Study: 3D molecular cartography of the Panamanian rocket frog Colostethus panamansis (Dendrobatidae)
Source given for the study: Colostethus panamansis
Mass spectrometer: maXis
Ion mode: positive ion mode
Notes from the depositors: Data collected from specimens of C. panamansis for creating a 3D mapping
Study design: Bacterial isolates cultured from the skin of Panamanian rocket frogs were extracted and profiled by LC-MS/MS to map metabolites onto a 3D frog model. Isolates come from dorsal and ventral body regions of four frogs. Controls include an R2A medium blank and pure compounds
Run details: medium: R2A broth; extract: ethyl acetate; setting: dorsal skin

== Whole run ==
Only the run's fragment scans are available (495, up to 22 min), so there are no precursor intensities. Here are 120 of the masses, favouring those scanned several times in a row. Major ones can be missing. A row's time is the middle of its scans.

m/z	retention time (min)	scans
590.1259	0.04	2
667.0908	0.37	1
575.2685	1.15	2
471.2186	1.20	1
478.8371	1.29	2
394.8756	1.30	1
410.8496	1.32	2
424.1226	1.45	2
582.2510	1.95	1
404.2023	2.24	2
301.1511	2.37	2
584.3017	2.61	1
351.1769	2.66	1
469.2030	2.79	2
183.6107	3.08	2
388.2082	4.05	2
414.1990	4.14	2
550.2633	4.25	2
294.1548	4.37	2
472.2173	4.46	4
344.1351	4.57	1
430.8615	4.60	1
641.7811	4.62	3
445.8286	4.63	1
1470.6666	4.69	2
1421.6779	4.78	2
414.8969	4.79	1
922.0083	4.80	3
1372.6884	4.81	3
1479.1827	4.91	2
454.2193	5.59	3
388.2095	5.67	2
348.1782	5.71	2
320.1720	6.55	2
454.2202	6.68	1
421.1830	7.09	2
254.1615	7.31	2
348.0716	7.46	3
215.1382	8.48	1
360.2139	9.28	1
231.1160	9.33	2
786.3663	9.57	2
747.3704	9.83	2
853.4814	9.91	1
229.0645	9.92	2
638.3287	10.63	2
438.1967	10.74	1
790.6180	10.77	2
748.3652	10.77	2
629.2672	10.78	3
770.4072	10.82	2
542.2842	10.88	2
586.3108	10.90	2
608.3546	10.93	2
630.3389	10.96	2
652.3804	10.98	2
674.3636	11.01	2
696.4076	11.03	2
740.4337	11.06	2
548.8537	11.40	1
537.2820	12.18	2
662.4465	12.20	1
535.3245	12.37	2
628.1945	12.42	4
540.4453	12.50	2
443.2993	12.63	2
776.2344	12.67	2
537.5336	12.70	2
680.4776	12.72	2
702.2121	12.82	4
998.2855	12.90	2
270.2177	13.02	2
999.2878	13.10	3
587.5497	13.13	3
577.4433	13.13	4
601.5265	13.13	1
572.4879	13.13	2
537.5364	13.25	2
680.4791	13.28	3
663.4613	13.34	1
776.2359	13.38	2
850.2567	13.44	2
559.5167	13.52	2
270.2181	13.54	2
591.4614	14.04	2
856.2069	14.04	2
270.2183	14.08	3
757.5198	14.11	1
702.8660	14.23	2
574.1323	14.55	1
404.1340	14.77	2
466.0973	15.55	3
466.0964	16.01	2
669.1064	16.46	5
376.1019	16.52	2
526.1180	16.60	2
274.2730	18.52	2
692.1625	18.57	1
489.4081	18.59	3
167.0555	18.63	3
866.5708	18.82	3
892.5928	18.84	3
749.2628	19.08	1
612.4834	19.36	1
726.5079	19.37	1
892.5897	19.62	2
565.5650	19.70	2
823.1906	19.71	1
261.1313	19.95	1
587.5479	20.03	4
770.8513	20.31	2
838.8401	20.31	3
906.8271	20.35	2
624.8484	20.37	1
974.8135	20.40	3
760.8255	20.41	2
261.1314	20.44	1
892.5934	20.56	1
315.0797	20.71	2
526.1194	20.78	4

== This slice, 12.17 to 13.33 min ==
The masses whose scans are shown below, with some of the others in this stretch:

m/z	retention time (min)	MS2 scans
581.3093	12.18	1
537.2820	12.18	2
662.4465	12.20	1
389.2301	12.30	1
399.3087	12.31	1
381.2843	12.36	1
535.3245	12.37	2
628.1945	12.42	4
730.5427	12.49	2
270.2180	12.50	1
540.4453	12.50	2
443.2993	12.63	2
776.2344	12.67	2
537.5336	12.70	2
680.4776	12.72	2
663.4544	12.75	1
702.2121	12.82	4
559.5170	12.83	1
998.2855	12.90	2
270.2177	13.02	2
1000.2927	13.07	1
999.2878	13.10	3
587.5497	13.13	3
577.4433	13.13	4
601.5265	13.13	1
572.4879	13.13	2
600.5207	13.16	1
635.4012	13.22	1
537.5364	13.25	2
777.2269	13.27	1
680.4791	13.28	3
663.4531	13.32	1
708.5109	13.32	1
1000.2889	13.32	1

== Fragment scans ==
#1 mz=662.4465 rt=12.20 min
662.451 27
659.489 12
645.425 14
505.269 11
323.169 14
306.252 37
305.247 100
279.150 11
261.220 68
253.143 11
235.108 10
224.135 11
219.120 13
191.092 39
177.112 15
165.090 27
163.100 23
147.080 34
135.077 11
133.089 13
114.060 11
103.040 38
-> Precursor loses NH3 to 645.425.

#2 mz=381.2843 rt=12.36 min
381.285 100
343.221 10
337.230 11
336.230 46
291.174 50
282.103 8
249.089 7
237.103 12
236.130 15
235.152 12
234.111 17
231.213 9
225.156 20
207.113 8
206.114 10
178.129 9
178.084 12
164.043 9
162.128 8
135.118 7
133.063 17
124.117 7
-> Tentative composition C20H37N4O3+. This scan alone may not settle the call.

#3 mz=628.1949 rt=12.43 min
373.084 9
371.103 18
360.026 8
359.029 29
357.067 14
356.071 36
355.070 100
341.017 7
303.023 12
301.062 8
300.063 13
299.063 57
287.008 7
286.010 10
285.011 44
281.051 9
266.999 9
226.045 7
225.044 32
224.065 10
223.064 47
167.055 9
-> Likely siloxane background ion. Estimated probability 0.95.

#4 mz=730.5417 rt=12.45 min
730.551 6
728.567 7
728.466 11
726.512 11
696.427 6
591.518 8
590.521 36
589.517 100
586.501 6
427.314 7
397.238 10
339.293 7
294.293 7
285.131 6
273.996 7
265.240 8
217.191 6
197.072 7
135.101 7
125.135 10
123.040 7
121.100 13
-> Fragments are those of a phosphatidylethanolamine. Mass fits PE 35:2, C40H76NO8P, as [M+H]+.
Assigned peaks:
- m/z 589.517 C38H69O4+
- m/z 427.314 C21H48O6P+
- m/z 135.101 C6H15O3+
- m/z 121.100 C9H13+

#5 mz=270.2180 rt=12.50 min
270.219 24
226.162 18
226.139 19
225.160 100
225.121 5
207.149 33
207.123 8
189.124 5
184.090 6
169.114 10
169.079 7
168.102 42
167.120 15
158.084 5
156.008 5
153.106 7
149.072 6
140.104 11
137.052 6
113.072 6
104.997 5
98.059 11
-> C14H28N3O2+; most likely C14H27N3O2 as [M+H]+. No structure assigned. Estimated probability 0.91.
Assigned peaks:
- m/z 270.219 C14H28N3O2+ (precursor)
- m/z 225.160 C12H21N2O2+ loss of C2H7N
- m/z 207.149 C12H19N2O+
- m/z 168.102 C9H14NO2+
- m/z 113.072 C5H9N2O+
- m/z 98.059 C5H8NO+

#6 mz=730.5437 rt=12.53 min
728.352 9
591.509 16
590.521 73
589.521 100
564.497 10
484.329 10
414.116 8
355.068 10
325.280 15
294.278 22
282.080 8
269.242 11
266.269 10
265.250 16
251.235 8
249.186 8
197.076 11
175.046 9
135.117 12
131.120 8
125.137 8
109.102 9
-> Tentative composition C40H77NO8P+.
Assigned peaks:
- m/z 591.509 C34H72O5P+
- m/z 589.521 C38H69O4+
- m/z 294.278 C19H36NO+
- m/z 265.250 C18H33O+
- m/z 251.235 C17H31O+
- m/z 249.186 C16H25O2+
- m/z 135.117 C10H15+
- m/z 109.102 C8H13+

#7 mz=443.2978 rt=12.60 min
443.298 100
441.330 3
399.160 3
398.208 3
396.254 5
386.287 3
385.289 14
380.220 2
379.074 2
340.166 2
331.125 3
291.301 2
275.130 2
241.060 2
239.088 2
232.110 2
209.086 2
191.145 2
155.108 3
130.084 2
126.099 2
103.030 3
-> Unassigned.

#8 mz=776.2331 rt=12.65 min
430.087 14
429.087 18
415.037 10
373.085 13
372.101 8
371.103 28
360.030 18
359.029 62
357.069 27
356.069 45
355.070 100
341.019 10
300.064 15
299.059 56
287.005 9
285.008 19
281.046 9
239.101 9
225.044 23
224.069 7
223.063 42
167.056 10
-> Likely siloxane background ion. Estimated probability 0.95.

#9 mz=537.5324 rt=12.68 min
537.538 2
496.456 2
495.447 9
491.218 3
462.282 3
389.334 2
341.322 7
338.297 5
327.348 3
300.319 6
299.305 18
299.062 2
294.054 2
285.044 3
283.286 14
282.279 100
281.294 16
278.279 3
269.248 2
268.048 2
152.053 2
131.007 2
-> Tentatively N-[2-(hexadecanoylamino)ethyl]hexadecanamide, CCCCCCCCCCCCCCCC(=O)NCCNC(=O)CCCCCCCCCCCCCCC or a related isomer (C34H68N2O2, [M+H]+). Estimated probability 0.63. Class: Fatty Acyls.
Assigned peaks:
- m/z 537.538 C34H69N2O2+ (precursor)
- m/z 299.305 C18H39N2O+
- m/z 282.279 C18H36NO+
- m/z 281.294 C18H37N2+

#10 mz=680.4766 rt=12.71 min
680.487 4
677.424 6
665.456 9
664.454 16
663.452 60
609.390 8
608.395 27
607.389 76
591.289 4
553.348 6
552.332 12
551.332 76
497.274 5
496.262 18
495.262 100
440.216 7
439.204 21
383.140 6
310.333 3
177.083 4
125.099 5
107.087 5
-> Likely Tris(2,4-di-tert-butylphenyl)phosphate, CC(C)(C)c1ccc(OP(=O)(Oc2ccc(C(C)(C)C)cc2C(C)(C)C)Oc2ccc(C(C)(C)C)cc2C(C)(C)C)c(C(C)(C)C)c1 (C42H63O4P, [M+NH4]+). Estimated probability 0.72.
Possible structures for C42H63O4P [M+NH4]+ (probability):
- Tris(2,4-di-tert-butylphenyl)phosphate, CC(C)(C)c1ccc(OP(=O)(Oc2ccc(C(C)(C)C)cc2C(C)(C)C)Oc2ccc(C(C)(C)C)cc2C(C)(C)C)c(C(C)(C)C)c1 72%
- something else 28%
Assigned peaks:
- m/z 680.487 C42H67NO4P+ (precursor)
- m/z 663.452 C42H64O4P+ loss of NH3
- m/z 607.389 C38H56O4P+ loss of C4H11N
- m/z 553.348 C34H50O4P+
- m/z 551.332 C34H48O4P+
- m/z 496.262 C29H39NO4P+
- m/z 495.262 C30H40O4P+
- m/z 439.204 C26H32O4P+
- m/z 383.140 C22H24O4P+
- m/z 107.087 C8H11+

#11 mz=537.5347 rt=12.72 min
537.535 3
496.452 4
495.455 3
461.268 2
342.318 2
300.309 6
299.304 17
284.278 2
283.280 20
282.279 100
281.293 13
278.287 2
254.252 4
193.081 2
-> Tentatively N-[2-(hexadecanoylamino)ethyl]hexadecanamide, CCCCCCCCCCCCCCCC(=O)NCCNC(=O)CCCCCCCCCCCCCCC or a related isomer (C34H68N2O2, [M+H]+). Estimated probability 0.59. Class: Fatty Acyls. This scan alone may not settle the call.
Assigned peaks:
- m/z 537.535 C34H69N2O2+ (precursor)
- m/z 299.304 C18H39N2O+
- m/z 282.279 C18H36NO+
- m/z 281.293 C18H37N2+

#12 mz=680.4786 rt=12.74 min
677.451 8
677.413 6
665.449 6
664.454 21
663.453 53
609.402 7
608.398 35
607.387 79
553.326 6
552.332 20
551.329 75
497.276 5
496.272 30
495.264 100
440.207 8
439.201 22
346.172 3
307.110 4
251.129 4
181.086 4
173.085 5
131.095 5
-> Tentative composition C42H67NO4P+. Estimated probability 0.63.
Assigned peaks:
- m/z 663.453 C42H64O4P+ loss of NH3
- m/z 607.387 C38H56O4P+ loss of C4H11N
- m/z 551.329 C34H48O4P+
- m/z 495.264 C30H40O4P+
- m/z 439.201 C26H32O4P+

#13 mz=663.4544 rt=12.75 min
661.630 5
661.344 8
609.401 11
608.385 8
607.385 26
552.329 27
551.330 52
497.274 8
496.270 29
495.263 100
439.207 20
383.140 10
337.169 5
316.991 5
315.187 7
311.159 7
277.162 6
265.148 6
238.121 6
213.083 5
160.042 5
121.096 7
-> Appears at about the same time as scan 10, and the two masses fit one molecule, C42H63O4P, as [M+NH4]+ there and [M+H]+ here. C42H63O4P, [M+H]+: Tris(2,4-di-tert-butylphenyl)phosphate or an isomer (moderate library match). CC(C)(C)c1ccc(OP(=O)(Oc2ccc(C(C)(C)C)cc2C(C)(C)C)Oc2ccc(C(C)(C)C)cc2C(C)(C)C)c(C(C)(C)C)c1. Belongs to Organic acids and derivatives > Organic phosphoric acids and derivatives.
Assigned peaks:
- m/z 609.401 C38H58O4P+ loss of C4H6
- m/z 551.330 C34H48O4P+
- m/z 495.263 C30H40O4P+
- m/z 439.207 C26H32O4P+
- m/z 383.140 C22H24O4P+

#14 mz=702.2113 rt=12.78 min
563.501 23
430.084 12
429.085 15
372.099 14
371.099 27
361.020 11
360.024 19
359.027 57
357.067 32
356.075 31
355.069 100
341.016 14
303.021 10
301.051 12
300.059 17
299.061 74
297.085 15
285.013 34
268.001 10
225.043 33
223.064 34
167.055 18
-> Likely siloxane background ion. Estimated probability 0.95.

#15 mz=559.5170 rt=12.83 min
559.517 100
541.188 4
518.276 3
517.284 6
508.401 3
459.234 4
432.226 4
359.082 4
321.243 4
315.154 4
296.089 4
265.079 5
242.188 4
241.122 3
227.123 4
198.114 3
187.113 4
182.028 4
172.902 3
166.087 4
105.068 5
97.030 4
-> Tentative composition C34H68N2NaO2+. This ion alone may not settle the call.

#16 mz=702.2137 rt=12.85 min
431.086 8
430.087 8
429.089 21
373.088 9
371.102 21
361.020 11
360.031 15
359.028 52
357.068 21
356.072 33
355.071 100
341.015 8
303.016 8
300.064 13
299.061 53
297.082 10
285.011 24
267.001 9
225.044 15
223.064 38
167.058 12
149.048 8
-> Likely siloxane background ion. Estimated probability 0.95.

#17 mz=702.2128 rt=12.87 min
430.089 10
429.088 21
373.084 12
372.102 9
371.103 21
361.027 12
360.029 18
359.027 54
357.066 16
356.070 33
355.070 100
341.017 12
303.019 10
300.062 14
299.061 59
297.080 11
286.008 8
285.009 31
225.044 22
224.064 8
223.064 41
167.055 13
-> Likely siloxane background ion. Estimated probability 0.95.

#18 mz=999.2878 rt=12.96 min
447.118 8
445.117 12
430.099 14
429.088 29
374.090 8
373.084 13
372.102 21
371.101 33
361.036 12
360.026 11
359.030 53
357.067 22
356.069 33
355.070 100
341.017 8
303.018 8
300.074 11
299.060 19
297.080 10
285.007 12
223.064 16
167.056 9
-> Likely siloxane background ion. Estimated probability 0.95.

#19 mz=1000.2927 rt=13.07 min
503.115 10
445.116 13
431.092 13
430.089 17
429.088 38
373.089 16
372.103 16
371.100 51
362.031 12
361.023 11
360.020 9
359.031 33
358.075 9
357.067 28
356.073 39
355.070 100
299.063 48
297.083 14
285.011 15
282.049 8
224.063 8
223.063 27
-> Likely siloxane background ion. Estimated probability 0.95.

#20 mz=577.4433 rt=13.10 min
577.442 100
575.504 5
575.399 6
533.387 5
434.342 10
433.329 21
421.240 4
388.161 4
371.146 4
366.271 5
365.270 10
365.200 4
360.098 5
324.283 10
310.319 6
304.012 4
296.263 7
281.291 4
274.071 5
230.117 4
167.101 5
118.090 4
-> Tentative composition C33H62NaO6+. This scan alone may not settle the call.

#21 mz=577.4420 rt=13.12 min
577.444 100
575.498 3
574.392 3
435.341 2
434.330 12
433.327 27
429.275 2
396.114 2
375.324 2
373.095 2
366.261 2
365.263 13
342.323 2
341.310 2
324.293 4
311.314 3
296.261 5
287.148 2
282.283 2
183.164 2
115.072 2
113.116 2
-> C33H62NaO6+; most likely C33H62O6 as [M+Na]+. No structure assigned. Estimated probability 0.70. Class: Glycerolipids. This scan alone may not settle the call.
Assigned peaks:
- m/z 577.444 C33H62NaO6+ (precursor)
- m/z 435.341 C25H48NaO4+
- m/z 433.327 C25H46NaO4+
- m/z 365.263 C20H38NaO4+

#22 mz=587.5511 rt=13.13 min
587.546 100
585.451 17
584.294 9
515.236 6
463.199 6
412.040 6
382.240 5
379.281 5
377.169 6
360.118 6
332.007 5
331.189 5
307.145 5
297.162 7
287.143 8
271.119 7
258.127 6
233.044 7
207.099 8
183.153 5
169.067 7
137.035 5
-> Composition C36H72N2NaO2+; not identified further. This ion alone may not settle the call.

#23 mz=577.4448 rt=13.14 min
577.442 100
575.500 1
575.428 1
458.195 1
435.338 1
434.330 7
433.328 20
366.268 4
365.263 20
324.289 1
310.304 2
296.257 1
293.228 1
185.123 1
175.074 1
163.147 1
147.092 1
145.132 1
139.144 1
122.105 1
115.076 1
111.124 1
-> C33H62NaO6+; most likely C33H62O6 as [M+Na]+. No structure assigned. Estimated probability 0.72. Class: Glycerolipids.
Assigned peaks:
- m/z 577.442 C33H62NaO6+ (precursor)
- m/z 433.328 C25H46NaO4+
- m/z 365.263 C20H38NaO4+
- m/z 115.076 C6H11O2+

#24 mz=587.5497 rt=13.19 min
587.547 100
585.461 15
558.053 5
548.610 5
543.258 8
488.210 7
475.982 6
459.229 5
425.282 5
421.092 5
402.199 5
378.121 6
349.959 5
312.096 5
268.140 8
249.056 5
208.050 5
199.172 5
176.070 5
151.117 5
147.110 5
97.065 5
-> Composition C36H72N2NaO2+; not identified further. This ion alone may not settle the call.

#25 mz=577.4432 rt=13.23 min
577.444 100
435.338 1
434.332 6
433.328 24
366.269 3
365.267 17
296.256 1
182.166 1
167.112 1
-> C33H62NaO6+; most likely C33H62O6 as [M+Na]+. No structure assigned. Estimated probability 0.75. Class: Glycerolipids.
Assigned peaks:
- m/z 577.444 C33H62NaO6+ (precursor)
- m/z 433.328 C25H46NaO4+

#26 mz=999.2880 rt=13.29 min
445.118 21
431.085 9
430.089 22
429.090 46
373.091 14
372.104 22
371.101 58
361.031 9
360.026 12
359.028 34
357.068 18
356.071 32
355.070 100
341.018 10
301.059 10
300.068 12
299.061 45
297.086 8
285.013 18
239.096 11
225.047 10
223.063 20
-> Likely siloxane background ion. Estimated probability 0.95.

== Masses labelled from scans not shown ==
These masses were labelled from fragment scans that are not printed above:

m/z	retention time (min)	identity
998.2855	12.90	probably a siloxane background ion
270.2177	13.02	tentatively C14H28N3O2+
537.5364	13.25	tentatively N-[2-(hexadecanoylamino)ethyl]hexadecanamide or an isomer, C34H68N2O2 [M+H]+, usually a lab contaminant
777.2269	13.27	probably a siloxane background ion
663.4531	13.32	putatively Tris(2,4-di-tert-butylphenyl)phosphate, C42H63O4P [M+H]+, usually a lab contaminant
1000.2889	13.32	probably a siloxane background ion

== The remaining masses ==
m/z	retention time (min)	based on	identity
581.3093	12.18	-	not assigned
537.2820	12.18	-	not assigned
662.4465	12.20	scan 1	not assigned
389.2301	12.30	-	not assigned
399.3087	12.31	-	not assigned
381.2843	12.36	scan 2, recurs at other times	tentatively C20H37N4O3+ (perhaps background, or a peak's tail)
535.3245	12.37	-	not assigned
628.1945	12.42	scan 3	probably a siloxane background ion
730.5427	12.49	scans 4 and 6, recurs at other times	PE 35:2, C40H76NO8P [M+H]+ (perhaps background, or a peak's tail)
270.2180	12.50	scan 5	probably C14H27N3O2 [M+H]+
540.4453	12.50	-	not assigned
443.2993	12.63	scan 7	not assigned
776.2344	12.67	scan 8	probably a siloxane background ion
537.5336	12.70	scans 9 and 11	tentatively N-[2-(hexadecanoylamino)ethyl]hexadecanamide or an isomer, C34H68N2O2 [M+H]+, usually a lab contaminant
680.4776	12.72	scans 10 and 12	likely Tris(2,4-di-tert-butylphenyl)phosphate, C42H63O4P [M+NH4]+, usually a lab contaminant
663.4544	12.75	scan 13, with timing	probably [M+H]+ of the molecule that gives 680.4776 (likely Tris(2,4-di-tert-butylphenyl)phosphate), usually a lab contaminant
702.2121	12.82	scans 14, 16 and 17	probably a siloxane background ion
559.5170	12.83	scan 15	tentatively C34H68N2NaO2+
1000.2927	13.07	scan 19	probably a siloxane background ion
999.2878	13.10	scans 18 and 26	probably a siloxane background ion
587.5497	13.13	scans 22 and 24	probably C36H72N2NaO2+
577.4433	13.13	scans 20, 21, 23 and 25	probably C33H62O6 [M+Na]+
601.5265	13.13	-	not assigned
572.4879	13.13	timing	probably [M+NH4]+ of the molecule that gives 577.4433 (C33H62O6)
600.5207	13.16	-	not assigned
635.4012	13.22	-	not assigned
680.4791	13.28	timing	probably [M+NH4]+ of the molecule that gives 663.4531 (putatively Tris(2,4-di-tert-butylphenyl)phosphate), usually a lab contaminant
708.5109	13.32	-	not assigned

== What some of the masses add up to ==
- At 12.72 min, 2 masses probably come from one molecule, likely Tris(2,4-di-tert-butylphenyl)phosphate (C42H63O4P), usually a lab contaminant: 680.4776 [M+NH4]+ and 663.4544 [M+H]+.
- At 13.13 min, 2 masses probably come from one molecule, C33H62O6: 577.4433 [M+Na]+ and 572.4879 [M+NH4]+.
- At 13.32 min, 2 masses probably come from one molecule, putatively Tris(2,4-di-tert-butylphenyl)phosphate (C42H63O4P), usually a lab contaminant: 663.4531 [M+H]+ and 680.4791 [M+NH4]+.